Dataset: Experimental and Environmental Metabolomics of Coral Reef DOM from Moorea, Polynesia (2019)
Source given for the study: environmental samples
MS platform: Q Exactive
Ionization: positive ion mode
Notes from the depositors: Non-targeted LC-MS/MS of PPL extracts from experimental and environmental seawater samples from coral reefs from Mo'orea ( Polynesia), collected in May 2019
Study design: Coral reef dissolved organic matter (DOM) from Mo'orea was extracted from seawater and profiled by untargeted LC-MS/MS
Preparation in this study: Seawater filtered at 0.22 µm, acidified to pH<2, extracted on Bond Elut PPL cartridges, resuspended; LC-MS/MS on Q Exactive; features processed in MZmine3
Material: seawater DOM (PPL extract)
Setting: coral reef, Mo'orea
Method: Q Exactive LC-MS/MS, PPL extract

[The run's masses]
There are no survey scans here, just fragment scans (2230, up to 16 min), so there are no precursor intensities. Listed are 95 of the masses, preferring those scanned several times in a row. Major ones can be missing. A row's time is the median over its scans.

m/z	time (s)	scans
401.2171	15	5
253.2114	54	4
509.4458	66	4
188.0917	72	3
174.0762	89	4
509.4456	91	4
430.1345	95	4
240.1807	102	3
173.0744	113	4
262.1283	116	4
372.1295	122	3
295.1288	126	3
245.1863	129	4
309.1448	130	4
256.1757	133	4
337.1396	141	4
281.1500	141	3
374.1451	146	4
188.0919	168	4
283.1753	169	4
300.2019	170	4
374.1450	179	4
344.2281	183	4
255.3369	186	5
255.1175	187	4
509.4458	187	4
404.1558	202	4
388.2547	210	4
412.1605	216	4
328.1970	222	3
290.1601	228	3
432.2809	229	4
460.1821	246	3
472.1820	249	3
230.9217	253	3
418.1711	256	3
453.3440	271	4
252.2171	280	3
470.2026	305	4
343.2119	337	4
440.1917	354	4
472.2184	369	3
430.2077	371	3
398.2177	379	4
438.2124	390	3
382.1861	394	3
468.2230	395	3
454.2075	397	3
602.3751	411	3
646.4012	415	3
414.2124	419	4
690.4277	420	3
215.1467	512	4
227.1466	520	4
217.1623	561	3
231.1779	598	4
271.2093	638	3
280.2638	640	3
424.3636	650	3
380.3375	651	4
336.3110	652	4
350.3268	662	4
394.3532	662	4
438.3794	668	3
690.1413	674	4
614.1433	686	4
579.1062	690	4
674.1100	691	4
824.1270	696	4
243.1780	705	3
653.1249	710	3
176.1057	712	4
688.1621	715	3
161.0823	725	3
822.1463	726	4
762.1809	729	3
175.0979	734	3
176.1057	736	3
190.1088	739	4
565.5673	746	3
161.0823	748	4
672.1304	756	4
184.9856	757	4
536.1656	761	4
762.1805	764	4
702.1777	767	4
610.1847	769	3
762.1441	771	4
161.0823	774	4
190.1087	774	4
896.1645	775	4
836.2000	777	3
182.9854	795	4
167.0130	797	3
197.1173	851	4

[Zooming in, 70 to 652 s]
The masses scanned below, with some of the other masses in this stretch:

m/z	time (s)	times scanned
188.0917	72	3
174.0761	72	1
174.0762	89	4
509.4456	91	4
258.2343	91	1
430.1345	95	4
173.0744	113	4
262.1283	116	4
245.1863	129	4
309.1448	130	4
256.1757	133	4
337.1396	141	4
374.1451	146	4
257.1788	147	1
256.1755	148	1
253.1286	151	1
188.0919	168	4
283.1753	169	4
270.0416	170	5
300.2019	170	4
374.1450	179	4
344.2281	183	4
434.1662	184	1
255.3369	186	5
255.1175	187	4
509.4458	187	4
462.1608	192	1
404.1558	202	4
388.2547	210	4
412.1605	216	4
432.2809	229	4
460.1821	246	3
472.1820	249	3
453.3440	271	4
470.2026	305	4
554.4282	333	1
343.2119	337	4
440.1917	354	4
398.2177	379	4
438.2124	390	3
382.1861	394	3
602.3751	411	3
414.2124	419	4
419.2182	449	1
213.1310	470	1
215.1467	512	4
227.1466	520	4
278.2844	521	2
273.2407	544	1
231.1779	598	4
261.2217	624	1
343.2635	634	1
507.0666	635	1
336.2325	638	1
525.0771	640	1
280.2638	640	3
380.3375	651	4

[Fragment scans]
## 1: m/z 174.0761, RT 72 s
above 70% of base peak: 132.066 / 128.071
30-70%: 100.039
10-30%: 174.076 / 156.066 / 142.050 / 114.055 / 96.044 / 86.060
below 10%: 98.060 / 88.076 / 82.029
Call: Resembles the [M+H]+ spectrum of a known compound (CC(O)CNC(CC(N)=O)C(=O)O, m/z 191.1026); the precursor differs by -H3N. That gives C7H12NO4+. The scaffold is a hypothesis.
Peak formulas, by exact mass: 174.076: C7H12NO4+ precursor; 156.066: C7H10NO3+; 132.066: C5H10NO3+; 128.071: C6H10NO2+; 114.055: C5H8NO2+; 86.060: C4H8NO+

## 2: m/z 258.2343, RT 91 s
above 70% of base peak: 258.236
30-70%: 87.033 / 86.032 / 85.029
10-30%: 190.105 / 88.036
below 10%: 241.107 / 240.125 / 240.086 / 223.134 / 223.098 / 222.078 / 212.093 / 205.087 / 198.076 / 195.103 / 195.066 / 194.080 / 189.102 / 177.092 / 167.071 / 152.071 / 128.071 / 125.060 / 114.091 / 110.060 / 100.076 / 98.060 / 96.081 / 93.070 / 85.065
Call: No confident formula. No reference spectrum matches.

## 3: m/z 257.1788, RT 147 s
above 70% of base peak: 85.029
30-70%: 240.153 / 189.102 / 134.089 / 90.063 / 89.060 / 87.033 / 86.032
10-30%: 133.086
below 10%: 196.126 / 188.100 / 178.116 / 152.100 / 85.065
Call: Tentative composition C10H26NO6+. What was isolated is the M+1 isotope of that ion. Confidence 0.84.

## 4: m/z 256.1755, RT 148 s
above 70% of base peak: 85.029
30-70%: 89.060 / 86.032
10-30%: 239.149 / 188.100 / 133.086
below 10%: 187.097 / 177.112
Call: Composition C10H26NO6+; not identified further. Another ion of the same compound would help confirm this. Confidence 0.93.
Peak formulas, by exact mass: 239.149: C10H23O6+; 133.086: C6H13O3+; 89.060: C4H9O2+; 85.029: C4H5O2+

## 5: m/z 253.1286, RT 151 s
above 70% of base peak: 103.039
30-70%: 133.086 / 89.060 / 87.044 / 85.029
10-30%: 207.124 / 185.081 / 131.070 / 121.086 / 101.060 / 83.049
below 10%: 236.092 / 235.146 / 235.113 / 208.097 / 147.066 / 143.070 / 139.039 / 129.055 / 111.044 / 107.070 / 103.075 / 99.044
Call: Composition C10H21O7+; not identified further. Confidence 0.97.
Peak formulas, by exact mass: 185.081: C9H13O4+; 147.066: C6H11O4+; 143.070: C7H11O3+; 139.039: C7H7O3+; 133.086: C6H13O3+; 131.070: C6H11O3+; 129.055: C6H9O3+; 121.086: C5H13O3+; 111.044: C6H7O2+; 103.075: C5H11O2+; 103.039: C4H7O3+; 101.060: C5H9O2+; 99.044: C5H7O2+; 89.060: C4H9O2+; 87.044: C4H7O2+; 85.029: C4H5O2+; 83.049: C5H7O+

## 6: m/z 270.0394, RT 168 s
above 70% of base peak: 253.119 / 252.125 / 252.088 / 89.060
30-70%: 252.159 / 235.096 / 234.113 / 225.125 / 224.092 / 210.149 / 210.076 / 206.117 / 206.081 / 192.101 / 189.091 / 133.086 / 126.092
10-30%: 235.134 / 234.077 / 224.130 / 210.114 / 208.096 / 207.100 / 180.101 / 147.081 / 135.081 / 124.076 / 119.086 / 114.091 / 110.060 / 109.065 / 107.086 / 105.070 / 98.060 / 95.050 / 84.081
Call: By mass alone: 133.086 C6H13O3+, 110.060 C6H8NO+, 98.060 C5H8NO+, 95.050 C6H7O+, 89.060 C4H9O2+, 84.081 C5H10N+. Often a marker: 133.086 (polyethylene glycol unit), 89.060 (polyethylene glycol unit), 84.081 (lysine or pipecolate immonium); isomers are possible. No confident formula. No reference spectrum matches.

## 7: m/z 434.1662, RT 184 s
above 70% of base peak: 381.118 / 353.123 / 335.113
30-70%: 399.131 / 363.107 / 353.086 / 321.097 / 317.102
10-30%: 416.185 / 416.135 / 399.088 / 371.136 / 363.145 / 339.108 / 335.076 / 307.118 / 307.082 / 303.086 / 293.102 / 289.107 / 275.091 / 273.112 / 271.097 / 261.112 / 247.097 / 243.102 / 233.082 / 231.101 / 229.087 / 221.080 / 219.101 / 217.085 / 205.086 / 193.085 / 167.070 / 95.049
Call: Tentative composition C18H28NO11+. Confidence 0.87.
Peak formulas, by exact mass: 381.118: C18H21O9+; 363.107: C18H19O8+; 353.123: C17H21O8+; 353.086: C16H17O9+; 339.108: C16H19O8+; 335.113: C17H19O7+; 335.076: C16H15O8+; 321.097: C16H17O7+; 317.102: C17H17O6+; 307.118: C16H19O6+; 307.082: C15H15O7+; 303.086: C16H15O6+; 293.102: C15H17O6+; 289.107: C16H17O5+; 275.091: C15H15O5+; 273.112: C16H17O4+; 271.097: C16H15O4+; 261.112: C15H17O4+; 243.102: C15H15O3+; 233.082: C13H13O4+; 231.101: C14H15O3+; 229.087: C14H13O3+; 219.101: C13H15O3+; 205.086: C12H13O3+; 193.085: C11H13O3+; 167.070: C9H11O3+; 95.049: C6H7O+

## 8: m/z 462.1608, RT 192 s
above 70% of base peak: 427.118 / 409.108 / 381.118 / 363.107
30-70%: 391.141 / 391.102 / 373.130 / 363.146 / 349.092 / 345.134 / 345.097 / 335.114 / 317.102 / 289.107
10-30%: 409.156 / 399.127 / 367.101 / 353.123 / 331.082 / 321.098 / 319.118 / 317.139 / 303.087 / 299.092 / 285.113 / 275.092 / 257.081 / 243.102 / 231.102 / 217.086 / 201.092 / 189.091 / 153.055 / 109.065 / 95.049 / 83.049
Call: Ion C19H28NO12+, likely [M+NH4]+ of C19H24O12; structure open. Confidence 0.91.
Peak formulas, by exact mass: 391.102: C19H19O9+; 381.118: C18H21O9+; 363.107: C18H19O8+; 353.123: C17H21O8+; 349.092: C17H17O8+; 345.097: C18H17O7+; 335.114: C17H19O7+; 331.082: C17H15O7+; 321.098: C16H17O7+; 319.118: C17H19O6+; 317.139: C18H21O5+; 317.102: C17H17O6+; 303.087: C16H15O6+; 299.092: C17H15O5+; 289.107: C16H17O5+; 285.113: C17H17O4+; 243.102: C15H15O3+; 231.102: C14H15O3+; 217.086: C13H13O3+; 201.092: C13H13O2+; 189.091: C12H13O2+; 153.055: C8H9O3+; 109.065: C7H9O+; 95.049: C6H7O+; 83.049: C5H7O+

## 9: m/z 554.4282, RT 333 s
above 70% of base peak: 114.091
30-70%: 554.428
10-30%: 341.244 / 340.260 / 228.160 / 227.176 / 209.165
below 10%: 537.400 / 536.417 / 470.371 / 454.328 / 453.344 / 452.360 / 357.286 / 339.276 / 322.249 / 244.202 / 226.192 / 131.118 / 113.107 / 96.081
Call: Ion C29H56N5O5+, likely [M+H]+ of C29H55N5O5; structure open. Confidence 0.98.
Peak formulas, by exact mass: 554.428: C29H56N5O5+ precursor; 536.417: C29H54N5O4+; 470.371: C24H48N5O4+; 454.328: C24H44N3O5+; 453.344: C24H45N4O4+; 452.360: C24H46N5O3+; 357.286: C18H37N4O3+; 341.244: C18H33N2O4+; 340.260: C18H34N3O3+; 339.276: C18H35N4O2+; 322.249: C18H32N3O2+; 244.202: C12H26N3O2+; 228.160: C12H22NO3+; 227.176: C12H23N2O2+; 226.192: C12H24N3O+; 209.165: C12H21N2O+; 131.118: C6H15N2O+; 114.091: C6H12NO+; 113.107: C6H13N2+; 96.081: C6H10N+

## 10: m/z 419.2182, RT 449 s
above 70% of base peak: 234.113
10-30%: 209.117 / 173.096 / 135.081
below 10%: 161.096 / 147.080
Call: Ion C22H31N2O6+, likely [M+NH4]+ of C22H27NO6; structure open. Confidence 0.99. Class: Benzene and substituted derivatives.
Peak formulas, by exact mass: 234.113: C13H16NO3+; 209.117: C12H17O3+; 173.096: C12H13O+; 161.096: C11H13O+; 135.081: C9H11O+
Chance of each structure for C22H27NO6 [M+NH4]+: CC(C)(c1ccc(OCC(O)CO)cc1)c1ccc(OCC2CNC(=O)O2)cc1 (in silico), p=0.19; other, p=0.81

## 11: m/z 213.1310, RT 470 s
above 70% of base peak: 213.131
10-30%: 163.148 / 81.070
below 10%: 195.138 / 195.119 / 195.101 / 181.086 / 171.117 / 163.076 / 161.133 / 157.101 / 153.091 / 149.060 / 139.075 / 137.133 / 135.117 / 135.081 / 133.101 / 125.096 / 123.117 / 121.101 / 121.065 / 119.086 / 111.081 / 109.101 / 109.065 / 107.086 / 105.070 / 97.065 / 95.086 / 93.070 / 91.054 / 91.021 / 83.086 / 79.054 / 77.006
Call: Composition C12H21OS+; not identified further. Confidence 0.99.
Peak formulas, by exact mass: 213.131: C12H21OS+ precursor; 163.148: C12H19+; 161.133: C12H17+; 137.133: C10H17+; 135.117: C10H15+; 135.081: C9H11O+; 133.101: C10H13+; 125.096: C8H13O+; 123.117: C9H15+; 121.101: C9H13+; 121.065: C8H9O+; 119.086: C9H11+; 111.081: C7H11O+; 109.101: C8H13+; 109.065: C7H9O+; 107.086: C8H11+; 105.070: C8H9+; 97.065: C6H9O+; 95.086: C7H11+; 93.070: C7H9+; 91.054: C7H7+; 91.021: C3H7OS+; 83.086: C6H11+; 81.070: C6H9+; 79.054: C6H7+; 77.006: C2H5OS+

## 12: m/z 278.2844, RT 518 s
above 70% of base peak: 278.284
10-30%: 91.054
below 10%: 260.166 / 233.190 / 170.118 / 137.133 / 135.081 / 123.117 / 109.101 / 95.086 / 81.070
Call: Composition C19H36N+; not identified further. Confidence 1.00.
Peak formulas, by exact mass: 278.284: C19H36N+ precursor; 123.117: C9H15+; 109.101: C8H13+; 95.086: C7H11+; 91.054: C7H7+; 81.070: C6H9+

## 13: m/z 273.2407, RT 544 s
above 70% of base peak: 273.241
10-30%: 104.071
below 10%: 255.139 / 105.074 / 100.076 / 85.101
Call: By mass alone: 85.101 C6H13+. No confident formula. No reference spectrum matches.

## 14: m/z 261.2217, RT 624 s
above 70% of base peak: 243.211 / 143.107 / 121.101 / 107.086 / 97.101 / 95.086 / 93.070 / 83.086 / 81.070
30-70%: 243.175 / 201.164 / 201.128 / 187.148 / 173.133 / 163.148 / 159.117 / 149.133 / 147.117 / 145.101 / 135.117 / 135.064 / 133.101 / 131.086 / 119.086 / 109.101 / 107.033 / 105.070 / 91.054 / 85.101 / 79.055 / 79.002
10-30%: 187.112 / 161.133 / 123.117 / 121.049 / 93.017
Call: Composition C18H29O+; not identified further. Confidence 1.00.
Peak formulas, by exact mass: 243.211: C18H27+; 201.164: C15H21+; 187.148: C14H19+; 173.133: C13H17+; 163.148: C12H19+; 161.133: C12H17+; 159.117: C12H15+; 149.133: C11H17+; 147.117: C11H15+; 145.101: C11H13+; 135.117: C10H15+; 133.101: C10H13+; 131.086: C10H11+; 123.117: C9H15+; 121.101: C9H13+; 119.086: C9H11+; 109.101: C8H13+; 107.086: C8H11+; 105.070: C8H9+; 97.101: C7H13+; 95.086: C7H11+; 93.070: C7H9+; 91.054: C7H7+; 85.101: C6H13+; 83.086: C6H11+; 81.070: C6H9+; 79.055: C6H7+

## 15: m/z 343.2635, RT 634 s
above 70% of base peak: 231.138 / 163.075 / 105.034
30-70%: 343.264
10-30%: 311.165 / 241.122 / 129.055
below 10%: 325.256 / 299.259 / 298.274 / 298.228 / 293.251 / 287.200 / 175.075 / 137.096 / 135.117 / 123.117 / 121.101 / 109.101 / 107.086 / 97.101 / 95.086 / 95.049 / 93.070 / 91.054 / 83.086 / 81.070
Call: Composition C23H35O2+; not identified further. Confidence 0.98.
Peak formulas, by exact mass: 343.264: C23H35O2+ precursor; 287.200: C19H27O2+; 231.138: C15H19O2+; 175.075: C11H11O2+; 163.075: C10H11O2+; 135.117: C10H15+; 121.101: C9H13+; 109.101: C8H13+; 105.034: C7H5O+; 95.086: C7H11+; 81.070: C6H9+

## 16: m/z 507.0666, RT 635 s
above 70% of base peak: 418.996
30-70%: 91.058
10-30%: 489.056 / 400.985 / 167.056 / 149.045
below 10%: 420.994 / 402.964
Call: Best formula C15H13F3N8O7S as [M+H]+; not identified further.
Peak formulas, by exact mass: 489.056: C15H12F3N8O6S+; 418.996: C10H5F2N8O7S+; 91.058: C4H11S+

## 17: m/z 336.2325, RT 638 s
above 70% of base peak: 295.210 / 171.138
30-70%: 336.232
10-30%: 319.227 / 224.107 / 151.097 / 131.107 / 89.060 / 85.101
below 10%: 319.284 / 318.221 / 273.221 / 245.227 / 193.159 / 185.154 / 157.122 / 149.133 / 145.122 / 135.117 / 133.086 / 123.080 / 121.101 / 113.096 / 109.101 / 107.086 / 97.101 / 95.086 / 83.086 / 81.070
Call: By mass alone: 171.138 C10H19O2+, 157.122 C9H17O2+, 131.107 C7H15O2+, 113.096 C7H13O+, 109.101 C8H13+, 95.086 C7H11+, 89.060 C4H9O2+, 85.101 C6H13+, 81.070 C6H9+. Often a marker: 89.060 (polyethylene glycol unit); isomers are possible. No confident formula. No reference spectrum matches.

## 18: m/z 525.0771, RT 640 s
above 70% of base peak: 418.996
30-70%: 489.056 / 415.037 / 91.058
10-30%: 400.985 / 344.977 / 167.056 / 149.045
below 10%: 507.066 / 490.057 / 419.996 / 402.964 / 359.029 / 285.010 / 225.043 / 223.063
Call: Neutral losses: 2 H2O to 489.056. By mass alone: 149.045 C5H9O5+. No confident formula. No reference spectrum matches.

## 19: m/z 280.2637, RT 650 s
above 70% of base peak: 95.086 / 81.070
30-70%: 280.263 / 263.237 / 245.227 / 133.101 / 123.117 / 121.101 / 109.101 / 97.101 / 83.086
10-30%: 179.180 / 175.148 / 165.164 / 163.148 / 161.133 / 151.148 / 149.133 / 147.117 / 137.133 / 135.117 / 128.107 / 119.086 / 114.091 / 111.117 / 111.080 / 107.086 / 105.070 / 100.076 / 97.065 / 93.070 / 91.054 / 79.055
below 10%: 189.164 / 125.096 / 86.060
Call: Composition C18H34NO+; not identified further. Confidence 0.99. Class: Fatty Acyls.
Peak formulas, by exact mass: 280.263: C18H34NO+ precursor; 263.237: C18H31O+; 245.227: C18H29+; 179.180: C13H23+; 165.164: C12H21+; 163.148: C12H19+; 151.148: C11H19+; 149.133: C11H17+; 147.117: C11H15+; 137.133: C10H17+; 135.117: C10H15+; 133.101: C10H13+; 128.107: C7H14NO+; 125.096: C8H13O+; 123.117: C9H15+; 121.101: C9H13+; 119.086: C9H11+; 114.091: C6H12NO+; 111.117: C8H15+; 111.080: C7H11O+; 109.101: C8H13+; 107.086: C8H11+; 105.070: C8H9+; 100.076: C5H10NO+; 97.101: C7H13+; 97.065: C6H9O+; 95.086: C7H11+; 93.070: C7H9+; 91.054: C7H7+; 86.060: C4H8NO+; 83.086: C6H11+; 81.070: C6H9+; 79.055: C6H7+

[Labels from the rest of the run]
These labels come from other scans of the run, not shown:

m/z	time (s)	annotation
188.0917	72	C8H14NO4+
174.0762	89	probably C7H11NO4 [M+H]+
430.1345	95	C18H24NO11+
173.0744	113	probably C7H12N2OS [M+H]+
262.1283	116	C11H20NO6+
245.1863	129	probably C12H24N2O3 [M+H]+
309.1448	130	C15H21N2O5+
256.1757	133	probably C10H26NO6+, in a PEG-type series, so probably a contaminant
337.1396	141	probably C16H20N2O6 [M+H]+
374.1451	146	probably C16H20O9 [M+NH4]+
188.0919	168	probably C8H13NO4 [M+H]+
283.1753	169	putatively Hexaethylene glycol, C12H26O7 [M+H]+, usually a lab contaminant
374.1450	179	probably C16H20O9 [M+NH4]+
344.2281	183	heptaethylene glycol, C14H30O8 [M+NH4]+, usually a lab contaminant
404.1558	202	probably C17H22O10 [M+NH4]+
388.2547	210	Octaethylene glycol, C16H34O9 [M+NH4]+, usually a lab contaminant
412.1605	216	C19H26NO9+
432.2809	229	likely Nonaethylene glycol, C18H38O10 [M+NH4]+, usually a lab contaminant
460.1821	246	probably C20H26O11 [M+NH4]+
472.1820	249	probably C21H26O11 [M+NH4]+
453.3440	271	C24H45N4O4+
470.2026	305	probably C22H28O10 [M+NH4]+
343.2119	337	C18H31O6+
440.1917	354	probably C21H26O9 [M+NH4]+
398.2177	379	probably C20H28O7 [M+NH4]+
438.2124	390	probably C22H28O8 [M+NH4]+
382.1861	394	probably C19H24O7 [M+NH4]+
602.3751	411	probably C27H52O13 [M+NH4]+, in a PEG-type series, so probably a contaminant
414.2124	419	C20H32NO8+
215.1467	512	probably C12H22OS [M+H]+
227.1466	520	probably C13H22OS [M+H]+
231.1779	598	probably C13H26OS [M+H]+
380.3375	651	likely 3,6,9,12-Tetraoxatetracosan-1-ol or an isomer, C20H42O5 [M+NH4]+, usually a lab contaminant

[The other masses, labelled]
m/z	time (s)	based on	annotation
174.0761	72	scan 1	C7H12NO4+
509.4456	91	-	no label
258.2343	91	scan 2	no label
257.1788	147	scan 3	perhaps an isotope peak of C10H26NO6+
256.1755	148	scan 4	probably C10H26NO6+, in a PEG-type series, so probably a contaminant
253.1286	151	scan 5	C10H21O7+
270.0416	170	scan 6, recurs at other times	no label (perhaps background, or a peak's tail)
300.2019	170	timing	probably [M+NH4]+ of the molecule that gives 283.1753 (putatively Hexaethylene glycol), usually a lab contaminant
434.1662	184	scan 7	tentatively C18H28NO11+
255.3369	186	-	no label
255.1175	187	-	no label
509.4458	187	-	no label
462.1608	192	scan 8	probably C19H24O12 [M+NH4]+
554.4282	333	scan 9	probably C29H55N5O5 [M+H]+
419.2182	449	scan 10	probably C22H27NO6 [M+NH4]+
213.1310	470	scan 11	C12H21OS+
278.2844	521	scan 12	C19H36N+
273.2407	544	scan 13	no label
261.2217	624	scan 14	C18H29O+
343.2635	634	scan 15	C23H35O2+
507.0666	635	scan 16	probably C15H13F3N8O7S [M+H]+
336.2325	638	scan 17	no label
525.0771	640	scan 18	no label
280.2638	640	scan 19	C18H34NO+

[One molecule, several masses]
- At 169 s, 2 masses probably come from one molecule, putatively Hexaethylene glycol (C12H26O7), usually a lab contaminant: 283.1753 [M+H]+ and 300.2019 [M+NH4]+.